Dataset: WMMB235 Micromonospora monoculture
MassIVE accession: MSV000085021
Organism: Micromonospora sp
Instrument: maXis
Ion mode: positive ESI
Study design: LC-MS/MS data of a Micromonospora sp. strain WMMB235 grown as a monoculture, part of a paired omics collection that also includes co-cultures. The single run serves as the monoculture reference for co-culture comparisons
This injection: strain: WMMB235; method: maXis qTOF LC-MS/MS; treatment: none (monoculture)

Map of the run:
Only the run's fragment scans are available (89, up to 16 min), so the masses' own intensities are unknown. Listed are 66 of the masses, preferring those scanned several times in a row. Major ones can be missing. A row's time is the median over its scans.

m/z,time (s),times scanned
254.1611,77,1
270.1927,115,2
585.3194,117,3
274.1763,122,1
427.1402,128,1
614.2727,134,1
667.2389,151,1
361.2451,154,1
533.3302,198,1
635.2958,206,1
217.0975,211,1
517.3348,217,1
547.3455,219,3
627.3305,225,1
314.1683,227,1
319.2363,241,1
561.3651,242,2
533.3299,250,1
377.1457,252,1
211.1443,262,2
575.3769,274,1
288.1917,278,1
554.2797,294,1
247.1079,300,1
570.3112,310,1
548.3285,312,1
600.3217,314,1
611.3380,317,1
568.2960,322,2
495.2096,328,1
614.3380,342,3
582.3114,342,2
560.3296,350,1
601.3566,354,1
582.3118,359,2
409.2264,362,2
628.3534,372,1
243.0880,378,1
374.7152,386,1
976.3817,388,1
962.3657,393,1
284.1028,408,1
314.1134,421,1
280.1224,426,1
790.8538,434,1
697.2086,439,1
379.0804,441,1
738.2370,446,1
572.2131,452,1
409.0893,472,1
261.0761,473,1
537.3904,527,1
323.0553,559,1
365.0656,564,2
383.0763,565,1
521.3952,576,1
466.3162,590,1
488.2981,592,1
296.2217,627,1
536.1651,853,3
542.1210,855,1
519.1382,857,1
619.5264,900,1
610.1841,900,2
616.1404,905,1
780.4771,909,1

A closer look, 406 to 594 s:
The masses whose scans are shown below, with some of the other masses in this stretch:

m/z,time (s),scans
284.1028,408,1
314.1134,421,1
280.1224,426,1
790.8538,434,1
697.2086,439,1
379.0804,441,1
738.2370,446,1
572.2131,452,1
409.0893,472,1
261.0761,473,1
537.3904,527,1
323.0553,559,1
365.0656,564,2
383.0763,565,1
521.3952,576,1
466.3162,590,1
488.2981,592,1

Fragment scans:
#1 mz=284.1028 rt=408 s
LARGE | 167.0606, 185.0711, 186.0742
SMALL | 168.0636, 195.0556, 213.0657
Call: [M+H]+ of C15H13N3O3; best candidate, uncertain: 2-(9H-pyrido[3,4-b]indole-3-carbonylamino)propanoic acid, CC(NC(=O)c1cc2c(cn1)[nH]c1ccccc12)C(=O)O. (p = 0.50).
Peak formulas, by exact mass:
  213.0657 = C12H9N2O2+ (C3H5NO lost)
  185.0711 = C11H9N2O+ (C4H5NO2 lost)
  167.0606 = C11H7N2+ (C4H7NO3 lost)
Chance of each structure for C15H13N3O3 [M+H]+:
  2-(9H-pyrido[3,4-b]indole-3-carbonylamino)propanoic acid, CC(NC(=O)c1cc2c(cn1)[nH]c1ccccc12)C(=O)O, p=50%
  CC(NC(=O)c1nccc2c1[nH]c1ccccc12)C(=O)O (in silico), p=8%
  not listed, p=42%

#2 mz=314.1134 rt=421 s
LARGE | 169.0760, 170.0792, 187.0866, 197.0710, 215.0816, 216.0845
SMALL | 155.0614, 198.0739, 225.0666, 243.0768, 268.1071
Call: Ion formula probably C16H16N3O4+. (p = 0.87).
Peak formulas, by exact mass:
  268.1071 = C15H14N3O2+ (CH2O2 lost)
  243.0768 = C13H11N2O3+ (C3H5NO lost)
  215.0816 = C12H11N2O2+ (C4H5NO2 lost)
  197.0710 = C12H9N2O+ (C4H7NO3 lost)
  187.0866 = C11H11N2O+ (C5H5NO3 lost)
  169.0760 = C11H9N2+ (C5H7NO4 lost)
Chance of each structure for C16H15N3O4 [M+H]+:
  COC(=O)C1=C(N)Oc2cc(C)[nH]c(=O)c2C1c1cccnc1, p=9%
  COC(=O)C1=C(N)Oc2cc(C)[nH]c(=O)c2C1c1ccncc1, p=5%
  not listed, p=86%

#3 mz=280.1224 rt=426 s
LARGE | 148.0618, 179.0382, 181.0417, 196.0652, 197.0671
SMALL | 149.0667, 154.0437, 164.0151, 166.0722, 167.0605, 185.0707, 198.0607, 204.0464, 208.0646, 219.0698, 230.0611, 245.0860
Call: C12H18N5OS+; most likely C12H17N5OS as [M+H]+. No structure assigned. (p = 0.95).
Peak formulas, by exact mass:
  208.0646 = C8H10N5S+ (C4H8O lost)
  196.0652 = C7H10N5S+ (C5H8O lost)
  185.0707 = C11H9N2O+
  181.0417 = C6H7N5S+•
  179.0382 = C7H7N4S+ (C5H11NO lost)
  166.0722 = C6H8N5O+ (C6H10S lost)
  148.0618 = C6H6N5+ (C6H12OS lost)

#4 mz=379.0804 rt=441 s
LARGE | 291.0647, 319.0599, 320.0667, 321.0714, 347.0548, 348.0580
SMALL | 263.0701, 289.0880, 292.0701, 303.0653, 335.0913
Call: The ion is C21H15O7+. (p = 0.99).
Peak formulas, by exact mass:
  347.0548 = C20H11O6+ (CH4O lost)
  335.0913 = C20H15O5+ (CO2 lost)
  320.0667 = C19H12O5+•
  319.0599 = C19H11O5+ (C2H4O2 lost)
  303.0653 = C19H11O4+ (C2H4O3 lost)
  291.0647 = C18H11O4+ (C3H4O3 lost)
  263.0701 = C17H11O3+ (C4H4O4 lost)

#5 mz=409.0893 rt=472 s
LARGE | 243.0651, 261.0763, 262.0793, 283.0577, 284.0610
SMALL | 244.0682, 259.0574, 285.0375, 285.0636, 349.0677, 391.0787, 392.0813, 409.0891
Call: Ion formula probably C20H18NaO8+. (p = 0.71).
Peak formulas, by exact mass:
  409.0891 = precursor
  391.0787 = C20H16NaO7+ (H2O lost)
  283.0577 = C14H12NaO5+ (C6H6O3 lost)
  261.0763 = C14H13O5+ (C6H5NaO3 lost)
  259.0574 = C12H12NaO5+ (C8H6O3 lost)
  243.0651 = C14H11O4+ (C6H7NaO4 lost)
Chance of each structure for C20H18O8 [M+Na]+:
  Cc1cc(O)cc2oc3c(c(=O)c12)C(O)(Cc1cc(O)cc(=O)o1)CC(O)C3, p=13%
  Cc1cc(=O)c2c3c(c(O)cc2o1)C(O)(Cc1cc(O)cc(=O)o1)CC(O)C3, p=8%
  not listed, p=79%

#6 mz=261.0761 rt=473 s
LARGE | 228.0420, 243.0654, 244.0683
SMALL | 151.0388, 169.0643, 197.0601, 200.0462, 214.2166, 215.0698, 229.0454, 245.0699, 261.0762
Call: C14H13O5+; most likely C14H12O5 as [M+H]+. No structure assigned. (p = 0.73).
Peak formulas, by exact mass:
  261.0762 = precursor
  243.0654 = C14H11O4+ (H2O lost)
  228.0420 = C13H8O4+•
  215.0698 = C13H11O3+ (CH2O2 lost)
Chance of each structure for C14H12O5 [M+H]+:
  2-Methoxystypandrone, COC1=CC(=O)c2c(cc(C)c(C(C)=O)c2O)C1=O, p=12%
  not listed, p=88%

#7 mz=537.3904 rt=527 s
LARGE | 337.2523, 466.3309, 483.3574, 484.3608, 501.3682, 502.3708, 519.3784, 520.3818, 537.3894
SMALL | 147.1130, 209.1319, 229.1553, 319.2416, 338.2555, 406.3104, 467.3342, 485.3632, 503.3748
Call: [M+H]+ of C30H52N2O6; best candidate, uncertain: Lys-CA, CC(CCC(=O)NC(CCCCN)C(=O)O)C1CCC2C3C(O)CC4CC(O)CCC4(C)C3CC(O)C12C. (p = 0.53).
Peak formulas, by exact mass:
  537.3894 = precursor
  519.3784 = C30H51N2O5+ (H2O lost)
  501.3682 = C30H49N2O4+ (2 H2O lost)
  483.3574 = C30H47N2O3+ (3 H2O lost)
  466.3309 = C30H44NO3+
  406.3104 = C28H40NO+
Chance of each structure for C30H52N2O6 [M+H]+:
  Lys-CA, CC(CCC(=O)NC(CCCCN)C(=O)O)C1CCC2C3C(O)CC4CC(O)CCC4(C)C3CC(O)C12C, p=53%
  not listed, p=47%

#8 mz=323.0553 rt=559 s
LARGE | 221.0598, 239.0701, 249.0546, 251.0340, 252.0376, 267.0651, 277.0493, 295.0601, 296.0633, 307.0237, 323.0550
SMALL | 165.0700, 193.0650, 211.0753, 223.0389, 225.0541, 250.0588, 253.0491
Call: C18H11O6+; most likely C18H10O6 as [M+H]+. No structure assigned. (p = 0.92).
Peak formulas, by exact mass:
  323.0550 = precursor
  295.0601 = C17H11O5+ (CO lost)
  277.0493 = C17H9O4+ (CH2O2 lost)
  267.0651 = C16H11O4+ (C2O2 lost)
  253.0491 = C15H9O4+ (C3H2O2 lost)
  249.0546 = C16H9O3+ (C2H2O3 lost)
  239.0701 = C15H11O3+ (C3O3 lost)
  225.0541 = C14H9O3+ (C4H2O3 lost)
  221.0598 = C15H9O2+ (C3H2O4 lost)
  193.0650 = C14H9O+ (C4H2O5 lost)
Chance of each structure for C18H10O6 [M+H]+:
  6-Deoxyversicolorin A, O=C1c2cccc(O)c2C(=O)c2c1cc1c(c2O)C2C=COC2O1, p=18%
  not listed, p=82%

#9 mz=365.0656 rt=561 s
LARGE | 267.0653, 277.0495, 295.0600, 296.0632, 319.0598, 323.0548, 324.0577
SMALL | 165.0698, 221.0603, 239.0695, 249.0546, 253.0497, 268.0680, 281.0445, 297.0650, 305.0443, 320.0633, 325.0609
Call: C20H13O7+; most likely C20H12O7 as [M+H]+. No structure assigned. (p = 0.80).
Peak formulas, by exact mass:
  323.0548 = C18H11O6+ (C2H2O lost)
  319.0598 = C19H11O5+ (CH2O2 lost)
  295.0600 = C17H11O5+ (C3H2O2 lost)
  281.0445 = C16H9O5+ (C4H4O2 lost)
  277.0495 = C17H9O4+ (C3H4O3 lost)
  267.0653 = C16H11O4+ (C4H2O3 lost)
  253.0497 = C15H9O4+ (C5H4O3 lost)
  249.0546 = C16H9O3+ (C4H4O4 lost)
  221.0603 = C15H9O2+ (C5H4O5 lost)

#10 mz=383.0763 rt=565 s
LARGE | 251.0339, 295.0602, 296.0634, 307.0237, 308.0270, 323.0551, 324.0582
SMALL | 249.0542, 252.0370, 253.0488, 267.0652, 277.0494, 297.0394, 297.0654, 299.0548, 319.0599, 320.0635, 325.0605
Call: Ion formula probably C20H15O8+. (p = 0.82).
Peak formulas, by exact mass:
  323.0551 = C18H11O6+ (C2H4O2 lost)
  319.0599 = C19H11O5+ (CH2O2 + H2O lost)
  295.0602 = C17H11O5+ (C3H4O3 lost)
  277.0494 = C17H9O4+ (C3H6O4 lost)
  267.0652 = C16H11O4+ (C4H4O4 lost)
  253.0488 = C15H9O4+ (C5H6O4 lost)

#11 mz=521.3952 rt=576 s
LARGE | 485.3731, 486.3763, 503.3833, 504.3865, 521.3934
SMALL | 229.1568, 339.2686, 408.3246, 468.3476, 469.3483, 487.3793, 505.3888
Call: Lys-DCA, CC(CCC(=O)NC(CCCCN)C(=O)O)C1CCC2C3CCC4CC(O)CCC4(C)C3CC(O)C12C or a close isomer (C30H52N2O5, [M+H]+). (p = 0.91).
Peak formulas, by exact mass:
  521.3934 = precursor
  503.3833 = C30H51N2O4+ (H2O lost)
  485.3731 = C30H49N2O3+ (2 H2O lost)
  468.3476 = C30H46NO3+ (2 H2O + NH3 lost)
  408.3246 = C28H42NO+
Chance of each structure for C30H52N2O5 [M+H]+:
  Lys-DCA, CC(CCC(=O)NC(CCCCN)C(=O)O)C1CCC2C3CCC4CC(O)CCC4(C)C3CC(O)C12C, p=14%
  CC(CCC(=O)NCCCCC(N)C(=O)O)C1CCC2C3CCC4CC(O)CCC4(C)C3CC(O)C12C, p=3%
  not listed, p=83%

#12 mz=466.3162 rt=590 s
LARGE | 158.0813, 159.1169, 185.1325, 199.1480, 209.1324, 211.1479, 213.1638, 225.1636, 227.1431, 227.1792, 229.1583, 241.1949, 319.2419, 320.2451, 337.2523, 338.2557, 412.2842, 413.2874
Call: [M+H]+ of C26H43NO6, probably glycocholic acid, CC(CCC(=O)NCC(=O)O)C1CCC2C3C(O)CC4CC(O)CCC4(C)C3CC(O)C12C. (p = 0.89).
Peak formulas, by exact mass:
  412.2842 = C26H38NO3+ (3 H2O lost)
  337.2523 = C24H33O+
  319.2419 = C24H31+
  241.1949 = C18H25+
  229.1583 = C16H21O+
  227.1792 = C17H23+
  227.1431 = C16H19O+
  225.1636 = C17H21+
  213.1638 = C16H21+
  211.1479 = C16H19+
  209.1324 = C16H17+
  199.1480 = C15H19+
  185.1325 = C14H17+
  159.1169 = C12H15+
  158.0813 = C7H12NO3+ (piece *C(C)CCC(=O)NCC(=O)O)
Chance of each structure for C26H43NO6 [M+H]+:
  glycocholic acid, CC(CCC(=O)NCC(=O)O)C1CCC2C3C(O)CC4CC(O)CCC4(C)C3CC(O)C12C, p=89%
  not listed, p=11%

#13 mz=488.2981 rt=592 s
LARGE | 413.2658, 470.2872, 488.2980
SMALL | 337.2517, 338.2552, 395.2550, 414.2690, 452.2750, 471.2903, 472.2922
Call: Appears at about the same time as scan 12, and together they fit one molecule, C26H43NO6, as [M+H]+ there and [M+Na]+ here. [M+Na]+ of C26H43NO6; probably glycocholic acid, CC(CCC(=O)NCC(=O)O)C1CCC2C3C(O)CC4CC(O)CCC4(C)C3CC(O)C12C or a near isomer. (p = 0.81).
Peak formulas, by exact mass:
  488.2980 = precursor
  470.2872 = C26H41NNaO5+ (H2O lost)
  413.2658 = C24H38NaO4+ (C2H5NO2 lost)
  395.2550 = C24H36NaO3+ (C2H7NO3 lost)
  337.2517 = C24H33O+
Chance of each structure for C26H43NO6 [M+Na]+:
  glycocholic acid, CC(CCC(=O)NCC(=O)O)C1CCC2C3C(O)CC4CC(O)CCC4(C)C3CC(O)C12C, p=39%
  CC(CCC(=O)NCC(=O)O)C1CCC2C3CC(O)C4CC(O)CCC4(C)C3CC(O)C12C, p=11%
  CC(CCC(=O)NCC(=O)O)C1CCC2C3(O)CCC4CC(O)CCC4(C)C3CC(O)C12C, p=5%
  not listed, p=45%

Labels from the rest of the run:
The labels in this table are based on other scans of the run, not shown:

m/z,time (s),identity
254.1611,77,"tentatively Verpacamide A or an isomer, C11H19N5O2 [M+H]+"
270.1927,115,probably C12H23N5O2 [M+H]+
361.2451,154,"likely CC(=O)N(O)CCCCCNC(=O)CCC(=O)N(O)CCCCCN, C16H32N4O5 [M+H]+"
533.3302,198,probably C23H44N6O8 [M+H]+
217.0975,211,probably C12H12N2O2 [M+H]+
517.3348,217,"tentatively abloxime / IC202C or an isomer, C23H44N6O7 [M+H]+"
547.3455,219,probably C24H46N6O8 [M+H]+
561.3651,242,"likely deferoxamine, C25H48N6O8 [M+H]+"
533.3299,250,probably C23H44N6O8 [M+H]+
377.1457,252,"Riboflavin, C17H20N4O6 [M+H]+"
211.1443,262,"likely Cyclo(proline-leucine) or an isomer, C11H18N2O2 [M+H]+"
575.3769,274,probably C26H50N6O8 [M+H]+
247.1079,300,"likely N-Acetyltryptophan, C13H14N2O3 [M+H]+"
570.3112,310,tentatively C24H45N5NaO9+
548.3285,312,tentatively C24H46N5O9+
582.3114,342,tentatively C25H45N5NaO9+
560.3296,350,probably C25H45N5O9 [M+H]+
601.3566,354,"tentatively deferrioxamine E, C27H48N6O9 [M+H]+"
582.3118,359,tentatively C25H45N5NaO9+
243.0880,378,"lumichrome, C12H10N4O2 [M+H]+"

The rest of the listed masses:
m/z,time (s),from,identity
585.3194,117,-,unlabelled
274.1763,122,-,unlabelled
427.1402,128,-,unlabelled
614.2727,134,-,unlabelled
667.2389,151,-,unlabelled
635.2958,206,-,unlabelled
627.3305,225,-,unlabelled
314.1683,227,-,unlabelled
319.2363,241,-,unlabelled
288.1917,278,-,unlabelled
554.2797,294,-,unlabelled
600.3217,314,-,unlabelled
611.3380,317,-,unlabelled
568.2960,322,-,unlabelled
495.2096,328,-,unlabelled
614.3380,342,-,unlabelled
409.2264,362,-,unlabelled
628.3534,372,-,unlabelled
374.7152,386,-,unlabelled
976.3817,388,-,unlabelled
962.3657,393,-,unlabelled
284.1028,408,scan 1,"tentatively 2-(9H-pyrido[3,4-b]indole-3-carbonylamino)propanoic acid, C15H13N3O3 [M+H]+"
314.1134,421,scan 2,tentatively C16H16N3O4+
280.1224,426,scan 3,probably C12H17N5OS [M+H]+
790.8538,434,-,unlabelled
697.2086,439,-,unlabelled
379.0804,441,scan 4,C21H15O7+
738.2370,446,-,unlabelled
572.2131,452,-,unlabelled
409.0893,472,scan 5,tentatively C20H18NaO8+
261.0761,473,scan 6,probably C14H12O5 [M+H]+
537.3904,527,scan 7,"tentatively Lys-CA, C30H52N2O6 [M+H]+"
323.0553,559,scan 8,probably C18H10O6 [M+H]+
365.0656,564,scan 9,probably C20H12O7 [M+H]+
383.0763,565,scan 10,tentatively C20H15O8+
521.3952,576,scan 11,"Lys-DCA or an isomer, C30H52N2O5 [M+H]+"
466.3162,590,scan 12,"likely glycocholic acid, C26H43NO6 [M+H]+"
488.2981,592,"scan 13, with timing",probably [M+Na]+ of the molecule that gives 466.3162 (likely glycocholic acid)
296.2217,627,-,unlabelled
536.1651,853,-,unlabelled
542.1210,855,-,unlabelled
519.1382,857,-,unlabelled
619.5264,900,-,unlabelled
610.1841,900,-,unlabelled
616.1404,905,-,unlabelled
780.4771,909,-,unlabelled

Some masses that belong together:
- At 590 s, 2 masses probably come from one molecule, likely glycocholic acid (C26H43NO6): 466.3162 [M+H]+ and 488.2981 [M+Na]+.